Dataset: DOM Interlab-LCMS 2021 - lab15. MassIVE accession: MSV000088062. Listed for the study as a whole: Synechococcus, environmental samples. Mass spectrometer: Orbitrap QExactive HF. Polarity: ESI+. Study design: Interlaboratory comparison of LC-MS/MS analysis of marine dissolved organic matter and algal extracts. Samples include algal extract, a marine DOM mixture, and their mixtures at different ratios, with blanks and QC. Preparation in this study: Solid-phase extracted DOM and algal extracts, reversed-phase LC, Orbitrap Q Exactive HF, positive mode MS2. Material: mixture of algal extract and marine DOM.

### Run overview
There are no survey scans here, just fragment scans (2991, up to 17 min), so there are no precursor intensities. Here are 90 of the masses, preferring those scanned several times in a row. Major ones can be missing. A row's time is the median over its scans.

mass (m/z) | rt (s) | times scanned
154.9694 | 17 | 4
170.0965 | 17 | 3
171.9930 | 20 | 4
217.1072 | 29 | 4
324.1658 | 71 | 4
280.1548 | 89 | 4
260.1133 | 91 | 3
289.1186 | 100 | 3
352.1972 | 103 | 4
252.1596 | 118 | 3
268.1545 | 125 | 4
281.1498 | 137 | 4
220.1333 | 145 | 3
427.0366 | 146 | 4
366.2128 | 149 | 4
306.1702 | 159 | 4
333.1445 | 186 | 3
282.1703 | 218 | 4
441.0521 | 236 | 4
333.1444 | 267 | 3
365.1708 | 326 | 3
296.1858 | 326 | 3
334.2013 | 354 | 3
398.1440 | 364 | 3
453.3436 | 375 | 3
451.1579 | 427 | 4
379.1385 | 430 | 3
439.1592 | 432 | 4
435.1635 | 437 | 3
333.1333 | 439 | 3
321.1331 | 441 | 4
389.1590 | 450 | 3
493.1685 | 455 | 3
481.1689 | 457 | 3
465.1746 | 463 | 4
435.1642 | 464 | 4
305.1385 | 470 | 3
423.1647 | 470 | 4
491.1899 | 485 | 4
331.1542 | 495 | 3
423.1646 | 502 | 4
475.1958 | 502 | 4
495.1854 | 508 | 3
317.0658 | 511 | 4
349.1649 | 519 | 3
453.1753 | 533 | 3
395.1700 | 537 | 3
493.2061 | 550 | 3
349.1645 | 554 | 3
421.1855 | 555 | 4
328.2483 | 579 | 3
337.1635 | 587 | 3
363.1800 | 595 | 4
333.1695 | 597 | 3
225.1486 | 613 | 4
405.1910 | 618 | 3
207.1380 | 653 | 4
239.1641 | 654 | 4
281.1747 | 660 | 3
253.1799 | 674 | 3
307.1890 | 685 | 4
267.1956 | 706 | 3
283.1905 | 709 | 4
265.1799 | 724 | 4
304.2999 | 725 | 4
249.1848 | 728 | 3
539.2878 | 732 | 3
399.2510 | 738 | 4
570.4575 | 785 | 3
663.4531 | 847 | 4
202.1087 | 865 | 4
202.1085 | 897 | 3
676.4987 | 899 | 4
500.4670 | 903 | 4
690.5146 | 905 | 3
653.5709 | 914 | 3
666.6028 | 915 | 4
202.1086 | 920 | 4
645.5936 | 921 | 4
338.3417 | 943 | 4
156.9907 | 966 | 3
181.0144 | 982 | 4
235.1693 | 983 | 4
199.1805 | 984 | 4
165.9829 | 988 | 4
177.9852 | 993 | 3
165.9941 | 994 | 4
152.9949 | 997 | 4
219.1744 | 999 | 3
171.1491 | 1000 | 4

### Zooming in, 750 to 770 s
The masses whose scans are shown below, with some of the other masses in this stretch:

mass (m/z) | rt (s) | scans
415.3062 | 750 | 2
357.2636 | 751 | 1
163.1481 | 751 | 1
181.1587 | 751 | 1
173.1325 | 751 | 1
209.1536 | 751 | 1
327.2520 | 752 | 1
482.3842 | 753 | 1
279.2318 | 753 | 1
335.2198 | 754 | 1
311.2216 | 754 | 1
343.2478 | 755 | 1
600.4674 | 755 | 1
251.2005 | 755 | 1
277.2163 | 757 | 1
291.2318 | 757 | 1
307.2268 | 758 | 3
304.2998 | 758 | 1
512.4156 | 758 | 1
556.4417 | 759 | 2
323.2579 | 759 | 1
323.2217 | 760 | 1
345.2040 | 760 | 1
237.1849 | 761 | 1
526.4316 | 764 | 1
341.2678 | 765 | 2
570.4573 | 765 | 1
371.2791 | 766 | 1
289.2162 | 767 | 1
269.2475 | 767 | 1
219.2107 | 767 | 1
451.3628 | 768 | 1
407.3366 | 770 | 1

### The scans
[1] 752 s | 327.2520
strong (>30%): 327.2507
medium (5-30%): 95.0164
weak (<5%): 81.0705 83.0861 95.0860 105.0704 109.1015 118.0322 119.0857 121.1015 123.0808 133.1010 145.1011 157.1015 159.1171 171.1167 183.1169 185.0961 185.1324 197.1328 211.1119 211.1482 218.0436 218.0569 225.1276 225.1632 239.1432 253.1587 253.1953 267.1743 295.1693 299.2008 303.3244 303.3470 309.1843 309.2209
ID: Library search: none. Formula: undetermined. Small ions: 123.0808 C8H11O+, 121.1015 C9H13+, 119.0857 C9H11+, 109.1015 C8H13+, 105.0704 C8H9+, 95.0860 C7H11+, 83.0861 C6H11+, 81.0705 C6H9+.

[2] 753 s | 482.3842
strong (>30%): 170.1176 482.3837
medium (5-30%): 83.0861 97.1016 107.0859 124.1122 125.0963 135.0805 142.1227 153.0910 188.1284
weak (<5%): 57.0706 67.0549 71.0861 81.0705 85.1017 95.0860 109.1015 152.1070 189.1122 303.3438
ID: Ion formula probably C28H52NO5+. This ion alone may not settle the call. (p = 0.72).
Fragment ions: 57.0706: C4H9+; 83.0861: C6H11+; 97.1016: C7H13+; 107.0859: C8H11+; 124.1122: C8H14N+; 125.0963: C8H13O+; 135.0805: C9H11O+; 142.1227: C8H16NO+; 153.0910: C9H13O2+; 170.1176: C9H16NO2+; 188.1284: C9H18NO3+; 482.3837: C28H52NO5+ precursor

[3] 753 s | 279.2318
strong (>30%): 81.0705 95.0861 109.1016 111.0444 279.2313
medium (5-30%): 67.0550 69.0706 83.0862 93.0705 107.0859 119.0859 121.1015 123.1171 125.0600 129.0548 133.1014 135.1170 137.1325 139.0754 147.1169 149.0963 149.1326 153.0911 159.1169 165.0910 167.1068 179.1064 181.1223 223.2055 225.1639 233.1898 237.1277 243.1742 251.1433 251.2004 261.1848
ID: Ion formula C18H31O2+; adduct and structure open. (p = 1.00).
Fragment ions: 67.0550: C5H7+; 69.0706: C5H9+; 81.0705: C6H9+; 83.0862: C6H11+; 93.0705: C7H9+; 95.0861: C7H11+; 107.0859: C8H11+; 109.1016: C8H13+; 111.0444: C6H7O2+; 119.0859: C9H11+; 121.1015: C9H13+; 123.1171: C9H15+; 125.0600: C7H9O2+; 133.1014: C10H13+; 135.1170: C10H15+; 137.1325: C10H17+; 139.0754: C8H11O2+; 147.1169: C11H15+; 149.0963: C10H13O+; 149.1326: C11H17+; 153.0911: C9H13O2+; 165.0910: C10H13O2+; 167.1068: C10H15O2+; 179.1064: C11H15O2+; 181.1223: C11H17O2+; 223.2055: C15H27O+; 233.1898: C16H25O+; 251.2004: C16H27O2+; 279.2313: C18H31O2+ precursor

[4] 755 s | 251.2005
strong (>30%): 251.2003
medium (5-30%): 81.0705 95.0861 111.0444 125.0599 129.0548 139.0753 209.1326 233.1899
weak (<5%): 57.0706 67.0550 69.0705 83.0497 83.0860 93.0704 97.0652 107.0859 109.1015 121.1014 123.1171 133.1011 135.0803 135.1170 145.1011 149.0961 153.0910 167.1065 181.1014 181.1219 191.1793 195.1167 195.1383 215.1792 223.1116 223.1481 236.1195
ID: Ion formula C16H27O2+; adduct and structure open. (p = 1.00).
Fragment ions: 57.0706: C4H9+; 67.0550: C5H7+; 69.0705: C5H9+; 81.0705: C6H9+; 83.0497: C5H7O+; 83.0860: C6H11+; 93.0704: C7H9+; 95.0861: C7H11+; 97.0652: C6H9O+; 107.0859: C8H11+; 109.1015: C8H13+; 111.0444: C6H7O2+; 121.1014: C9H13+; 123.1171: C9H15+; 125.0599: C7H9O2+; 133.1011: C10H13+; 135.0803: C9H11O+; 135.1170: C10H15+; 139.0753: C8H11O2+; 149.0961: C10H13O+; 153.0910: C9H13O2+; 167.1065: C10H15O2+; 191.1793: C14H23+; 195.1383: C12H19O2+; 215.1792: C16H23+; 233.1899: C16H25O+; 251.2003: C16H27O2+ precursor

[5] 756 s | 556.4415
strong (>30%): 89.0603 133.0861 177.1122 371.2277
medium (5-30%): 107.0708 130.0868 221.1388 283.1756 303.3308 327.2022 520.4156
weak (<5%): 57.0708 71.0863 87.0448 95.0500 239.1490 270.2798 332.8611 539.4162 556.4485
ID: Ion formula C28H62NO9+; adduct and structure open. (p = 1.00). Class: Organooxygen compounds.
Fragment ions: 89.0603: C4H9O2+; 107.0708: C4H11O3+; 133.0861: C6H13O3+; 177.1122: C8H17O4+; 221.1388: C10H21O5+; 270.2798: C17H36NO+; 283.1756: C12H27O7+; 327.2022: C14H31O8+; 371.2277: C16H35O9+; 556.4485: C28H62NO9+ precursor

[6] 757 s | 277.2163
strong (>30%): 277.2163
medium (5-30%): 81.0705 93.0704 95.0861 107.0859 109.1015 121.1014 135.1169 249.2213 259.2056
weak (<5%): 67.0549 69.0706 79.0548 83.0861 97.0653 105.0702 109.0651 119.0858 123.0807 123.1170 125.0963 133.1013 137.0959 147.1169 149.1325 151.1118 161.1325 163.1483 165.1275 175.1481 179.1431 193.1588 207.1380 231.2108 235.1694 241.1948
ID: Ion formula C18H29O2+; adduct and structure open. (p = 1.00).
Fragment ions: 67.0549: C5H7+; 69.0706: C5H9+; 79.0548: C6H7+; 81.0705: C6H9+; 83.0861: C6H11+; 93.0704: C7H9+; 95.0861: C7H11+; 97.0653: C6H9O+; 105.0702: C8H9+; 107.0859: C8H11+; 109.0651: C7H9O+; 109.1015: C8H13+; 119.0858: C9H11+; 121.1014: C9H13+; 123.0807: C8H11O+; 123.1170: C9H15+; 125.0963: C8H13O+; 133.1013: C10H13+; 135.1169: C10H15+; 137.0959: C9H13O+; 147.1169: C11H15+; 149.1325: C11H17+; 151.1118: C10H15O+; 161.1325: C12H17+; 163.1483: C12H19+; 165.1275: C11H17O+; 175.1481: C13H19+; 179.1431: C12H19O+; 193.1588: C13H21O+; 207.1380: C13H19O2+; 231.2108: C17H27+; 235.1694: C15H23O2+; 249.2213: C17H29O+; 259.2056: C18H27O+; 277.2163: C18H29O2+ precursor

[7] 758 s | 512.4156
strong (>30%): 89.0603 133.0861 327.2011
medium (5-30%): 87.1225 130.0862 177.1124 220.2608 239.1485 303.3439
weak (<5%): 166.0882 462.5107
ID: C26H58NO8+; most likely C26H54O8 as [M+NH4]+. No structure assigned. (p = 0.94). Class: Organooxygen compounds.
Fragment ions: 89.0603: C4H9O2+; 133.0861: C6H13O3+; 177.1124: C8H17O4+

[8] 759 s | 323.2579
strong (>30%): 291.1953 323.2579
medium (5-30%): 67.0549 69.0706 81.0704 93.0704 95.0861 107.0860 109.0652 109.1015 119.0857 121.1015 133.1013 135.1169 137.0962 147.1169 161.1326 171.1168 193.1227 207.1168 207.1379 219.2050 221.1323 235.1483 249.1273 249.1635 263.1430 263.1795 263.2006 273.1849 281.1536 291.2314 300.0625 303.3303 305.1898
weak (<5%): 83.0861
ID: Ion formula C20H35O3+; adduct and structure open.

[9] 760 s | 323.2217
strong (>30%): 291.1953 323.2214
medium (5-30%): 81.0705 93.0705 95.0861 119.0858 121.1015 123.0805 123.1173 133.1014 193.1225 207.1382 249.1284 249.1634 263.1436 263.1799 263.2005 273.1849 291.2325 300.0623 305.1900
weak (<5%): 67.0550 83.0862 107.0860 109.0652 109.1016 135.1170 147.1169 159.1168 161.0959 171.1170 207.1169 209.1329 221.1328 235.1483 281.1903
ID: Ion formula C19H31O4+; adduct and structure open. (p = 1.00).
Fragment ions: 67.0550: C5H7+; 81.0705: C6H9+; 83.0862: C6H11+; 93.0705: C7H9+; 95.0861: C7H11+; 107.0860: C8H11+; 119.0858: C9H11+; 121.1015: C9H13+; 123.0805: C8H11O+; 123.1173: C9H15+; 133.1014: C10H13+; 135.1170: C10H15+; 147.1169: C11H15+; 159.1168: C12H15+; 171.1170: C13H15+; 193.1225: C12H17O2+; 207.1169: C16H15+; 207.1382: C13H19O2+; 221.1328: C17H17+; 235.1483: C18H19+; 263.2005: C17H27O2+; 273.1849: C18H25O2+; 291.1953: C18H27O3+; 323.2214: C19H31O4+ precursor

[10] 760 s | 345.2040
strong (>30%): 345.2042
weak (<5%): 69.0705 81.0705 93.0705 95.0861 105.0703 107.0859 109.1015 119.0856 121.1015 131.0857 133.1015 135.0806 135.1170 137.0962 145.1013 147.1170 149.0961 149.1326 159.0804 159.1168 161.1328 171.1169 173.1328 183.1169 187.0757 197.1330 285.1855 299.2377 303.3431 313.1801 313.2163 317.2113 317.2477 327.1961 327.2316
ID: Ion formula C19H30NaO4+; adduct and structure open. This ion alone may not settle the call. (p = 0.94).
Fragment ions: 69.0705: C5H9+; 81.0705: C6H9+; 93.0705: C7H9+; 95.0861: C7H11+; 105.0703: C8H9+; 107.0859: C8H11+; 109.1015: C8H13+; 119.0856: C9H11+; 121.1015: C9H13+; 131.0857: C10H11+; 133.1015: C10H13+; 135.0806: C9H11O+; 135.1170: C10H15+; 137.0962: C9H13O+; 145.1013: C11H13+; 147.1170: C11H15+; 149.0961: C10H13O+; 149.1326: C11H17+; 159.0804: C11H11O+; 159.1168: C12H15+; 161.1328: C12H17+; 171.1169: C13H15+; 173.1328: C13H17+; 183.1169: C14H15+; 187.0757: C12H11O2+; 285.1855: C19H25O2+; 345.2042: C19H30NaO4+ precursor

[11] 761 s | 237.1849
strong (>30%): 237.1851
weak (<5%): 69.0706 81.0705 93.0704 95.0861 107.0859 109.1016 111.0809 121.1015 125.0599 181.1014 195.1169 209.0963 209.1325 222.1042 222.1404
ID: C15H25O2+; most likely C15H24O2 as [M+H]+. No structure assigned.

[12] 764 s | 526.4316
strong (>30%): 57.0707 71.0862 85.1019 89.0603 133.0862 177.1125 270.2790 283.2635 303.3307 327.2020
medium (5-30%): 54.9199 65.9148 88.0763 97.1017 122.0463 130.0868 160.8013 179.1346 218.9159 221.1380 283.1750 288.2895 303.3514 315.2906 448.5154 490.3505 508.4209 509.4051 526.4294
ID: Ion formula C27H60NO8+; adduct and structure open. (p = 0.96). Class: Organooxygen compounds.
Fragment ions: 57.0707: C4H9+; 71.0862: C5H11+; 85.1019: C6H13+; 97.1017: C7H13+; 270.2790: C17H36NO+; 283.1750: C12H27O7+; 283.2635: C18H35O2+; 288.2895: C17H38NO2+; 327.2020: C14H31O8+; 508.4209: C27H58NO7+; 509.4051: C27H57O8+; 526.4294: C27H60NO8+ precursor

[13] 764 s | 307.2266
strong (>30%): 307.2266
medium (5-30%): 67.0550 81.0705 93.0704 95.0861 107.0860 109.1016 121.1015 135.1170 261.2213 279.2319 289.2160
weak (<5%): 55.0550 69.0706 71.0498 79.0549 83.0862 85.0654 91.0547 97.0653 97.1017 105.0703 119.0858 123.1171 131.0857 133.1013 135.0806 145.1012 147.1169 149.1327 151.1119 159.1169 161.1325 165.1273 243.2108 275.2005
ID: Ion formula C19H31O3+; adduct and structure open. (p = 1.00).
Fragment ions: 55.0550: C4H7+; 67.0550: C5H7+; 69.0706: C5H9+; 71.0498: C4H7O+; 79.0549: C6H7+; 81.0705: C6H9+; 83.0862: C6H11+; 85.0654: C5H9O+; 91.0547: C7H7+; 93.0704: C7H9+; 95.0861: C7H11+; 97.0653: C6H9O+; 97.1017: C7H13+; 105.0703: C8H9+; 107.0860: C8H11+; 109.1016: C8H13+; 119.0858: C9H11+; 121.1015: C9H13+; 123.1171: C9H15+; 131.0857: C10H11+; 133.1013: C10H13+; 135.0806: C9H11O+; 135.1170: C10H15+; 145.1012: C11H13+; 147.1169: C11H15+; 149.1327: C11H17+; 151.1119: C10H15O+; 159.1169: C12H15+; 161.1325: C12H17+; 165.1273: C11H17O+; 243.2108: C18H27+; 261.2213: C18H29O+; 275.2005: C18H27O2+; 279.2319: C18H31O2+; 289.2160: C19H29O2+; 307.2266: C19H31O3+ precursor

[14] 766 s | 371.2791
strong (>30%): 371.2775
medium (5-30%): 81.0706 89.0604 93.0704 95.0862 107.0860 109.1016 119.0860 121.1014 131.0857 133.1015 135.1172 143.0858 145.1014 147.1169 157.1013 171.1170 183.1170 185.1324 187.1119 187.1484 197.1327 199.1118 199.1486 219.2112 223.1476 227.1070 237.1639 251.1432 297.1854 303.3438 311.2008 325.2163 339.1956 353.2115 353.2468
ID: Ion formula probably C21H39O5+. The call may need more than this one scan. (p = 0.62).
Fragment ions: 81.0706: C6H9+; 93.0704: C7H9+; 95.0862: C7H11+; 107.0860: C8H11+; 109.1016: C8H13+; 119.0860: C9H11+; 121.1014: C9H13+; 131.0857: C10H11+; 133.1015: C10H13+; 135.1172: C10H15+; 143.0858: C11H11+; 145.1014: C11H13+; 147.1169: C11H15+; 157.1013: C12H13+; 171.1170: C13H15+; 183.1170: C14H15+; 185.1324: C14H17+; 187.1119: C13H15O+; 187.1484: C14H19+; 197.1327: C15H17+; 199.1118: C14H15O+; 199.1486: C15H19+; 219.2112: C16H27+; 371.2775: C21H39O5+ precursor

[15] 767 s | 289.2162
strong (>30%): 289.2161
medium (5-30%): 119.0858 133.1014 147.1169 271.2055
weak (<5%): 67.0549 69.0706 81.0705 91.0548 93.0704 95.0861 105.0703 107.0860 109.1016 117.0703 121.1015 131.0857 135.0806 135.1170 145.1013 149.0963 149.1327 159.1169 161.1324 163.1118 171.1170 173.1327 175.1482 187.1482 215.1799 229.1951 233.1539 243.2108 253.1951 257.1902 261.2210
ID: Ion formula C19H29O2+; adduct and structure open. (p = 1.00).
Fragment ions: 67.0549: C5H7+; 69.0706: C5H9+; 81.0705: C6H9+; 91.0548: C7H7+; 93.0704: C7H9+; 95.0861: C7H11+; 105.0703: C8H9+; 107.0860: C8H11+; 109.1016: C8H13+; 117.0703: C9H9+; 119.0858: C9H11+; 121.1015: C9H13+; 131.0857: C10H11+; 133.1014: C10H13+; 135.0806: C9H11O+; 135.1170: C10H15+; 145.1013: C11H13+; 147.1169: C11H15+; 149.0963: C10H13O+; 149.1327: C11H17+; 159.1169: C12H15+; 161.1324: C12H17+; 163.1118: C11H15O+; 171.1170: C13H15+; 173.1327: C13H17+; 175.1482: C13H19+; 187.1482: C14H19+; 215.1799: C16H23+; 229.1951: C17H25+; 233.1539: C15H21O2+; 243.2108: C18H27+; 253.1951: C19H25+; 257.1902: C18H25O+; 271.2055: C19H27O+; 289.2161: C19H29O2+ precursor

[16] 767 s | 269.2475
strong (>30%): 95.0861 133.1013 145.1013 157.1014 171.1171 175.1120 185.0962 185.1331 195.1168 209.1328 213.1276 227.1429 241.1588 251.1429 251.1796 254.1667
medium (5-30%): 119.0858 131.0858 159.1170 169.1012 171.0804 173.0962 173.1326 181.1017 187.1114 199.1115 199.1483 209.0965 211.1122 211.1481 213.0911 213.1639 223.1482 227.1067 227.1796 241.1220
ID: Ion formula probably C17H33O2+. The call may need more than this one scan.

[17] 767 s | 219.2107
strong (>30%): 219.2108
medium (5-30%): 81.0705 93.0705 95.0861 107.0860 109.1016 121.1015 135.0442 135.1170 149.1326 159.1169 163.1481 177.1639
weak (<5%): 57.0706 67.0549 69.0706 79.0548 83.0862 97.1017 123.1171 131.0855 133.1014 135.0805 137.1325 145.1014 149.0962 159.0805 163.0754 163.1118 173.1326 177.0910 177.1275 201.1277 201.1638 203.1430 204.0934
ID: Ion formula C16H27+; adduct and structure open. (p = 1.00).
Fragment ions: 57.0706: C4H9+; 67.0549: C5H7+; 69.0706: C5H9+; 79.0548: C6H7+; 81.0705: C6H9+; 83.0862: C6H11+; 93.0705: C7H9+; 95.0861: C7H11+; 97.1017: C7H13+; 107.0860: C8H11+; 109.1016: C8H13+; 121.1015: C9H13+; 123.1171: C9H15+; 133.1014: C10H13+; 135.1170: C10H15+; 137.1325: C10H17+; 149.1326: C11H17+; 163.1481: C12H19+; 177.1639: C13H21+; 219.2108: C16H27+ precursor

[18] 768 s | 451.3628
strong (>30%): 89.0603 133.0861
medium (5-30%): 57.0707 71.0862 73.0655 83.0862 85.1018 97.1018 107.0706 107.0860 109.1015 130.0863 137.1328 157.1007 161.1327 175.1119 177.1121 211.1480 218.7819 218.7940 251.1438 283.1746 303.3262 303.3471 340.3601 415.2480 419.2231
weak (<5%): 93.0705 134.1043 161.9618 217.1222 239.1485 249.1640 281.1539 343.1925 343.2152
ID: C24H51O7+; most likely C24H50O7 as [M+H]+. No structure assigned. (p = 0.89). Class: Organooxygen compounds.
Fragment ions: 57.0707: C4H9+; 71.0862: C5H11+; 73.0655: C4H9O+; 83.0862: C6H11+; 85.1018: C6H13+; 93.0705: C7H9+; 97.1018: C7H13+; 107.0706: C4H11O3+; 107.0860: C8H11+; 109.1015: C8H13+; 137.1328: C10H17+; 157.1007: C12H13+; 161.1327: C12H17+; 175.1119: C12H15O+; 211.1480: C16H19+
Possible structures for C24H50O7 [M+H]+ (probability): 0.55 Hexaethylene glycol monododecyl ether, CCCCCCCCCCCCOCCOCCOCCOCCOCCOCCO; 0.45 none of these

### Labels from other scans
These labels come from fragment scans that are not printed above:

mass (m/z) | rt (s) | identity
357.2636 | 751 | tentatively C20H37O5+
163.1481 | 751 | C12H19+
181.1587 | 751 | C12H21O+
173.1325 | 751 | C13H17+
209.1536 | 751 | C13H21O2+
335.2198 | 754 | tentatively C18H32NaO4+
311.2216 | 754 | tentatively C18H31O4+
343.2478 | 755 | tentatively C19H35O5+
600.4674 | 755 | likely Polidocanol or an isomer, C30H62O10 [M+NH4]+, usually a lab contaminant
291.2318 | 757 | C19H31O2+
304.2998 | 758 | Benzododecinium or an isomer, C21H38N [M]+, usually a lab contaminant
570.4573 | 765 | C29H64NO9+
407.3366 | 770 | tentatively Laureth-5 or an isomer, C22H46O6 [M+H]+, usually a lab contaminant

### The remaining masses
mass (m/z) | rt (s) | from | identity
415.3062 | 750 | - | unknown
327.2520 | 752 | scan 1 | unknown
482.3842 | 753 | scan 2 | tentatively C28H52NO5+
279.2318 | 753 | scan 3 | C18H31O2+
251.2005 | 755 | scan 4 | C16H27O2+
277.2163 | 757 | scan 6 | C18H29O2+
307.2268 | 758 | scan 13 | C19H31O3+
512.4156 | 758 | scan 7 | probably C26H54O8 [M+NH4]+
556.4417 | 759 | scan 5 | C28H62NO9+
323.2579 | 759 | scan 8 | probably C20H35O3+
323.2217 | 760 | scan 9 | C19H31O4+
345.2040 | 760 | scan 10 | probably C19H30NaO4+
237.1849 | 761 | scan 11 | probably C15H24O2 [M+H]+
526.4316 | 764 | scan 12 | C27H60NO8+
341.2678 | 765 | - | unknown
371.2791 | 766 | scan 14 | tentatively C21H39O5+
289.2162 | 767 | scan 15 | C19H29O2+
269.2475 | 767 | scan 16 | tentatively C17H33O2+
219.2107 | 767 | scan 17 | C16H27+
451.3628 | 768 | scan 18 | probably C24H50O7 [M+H]+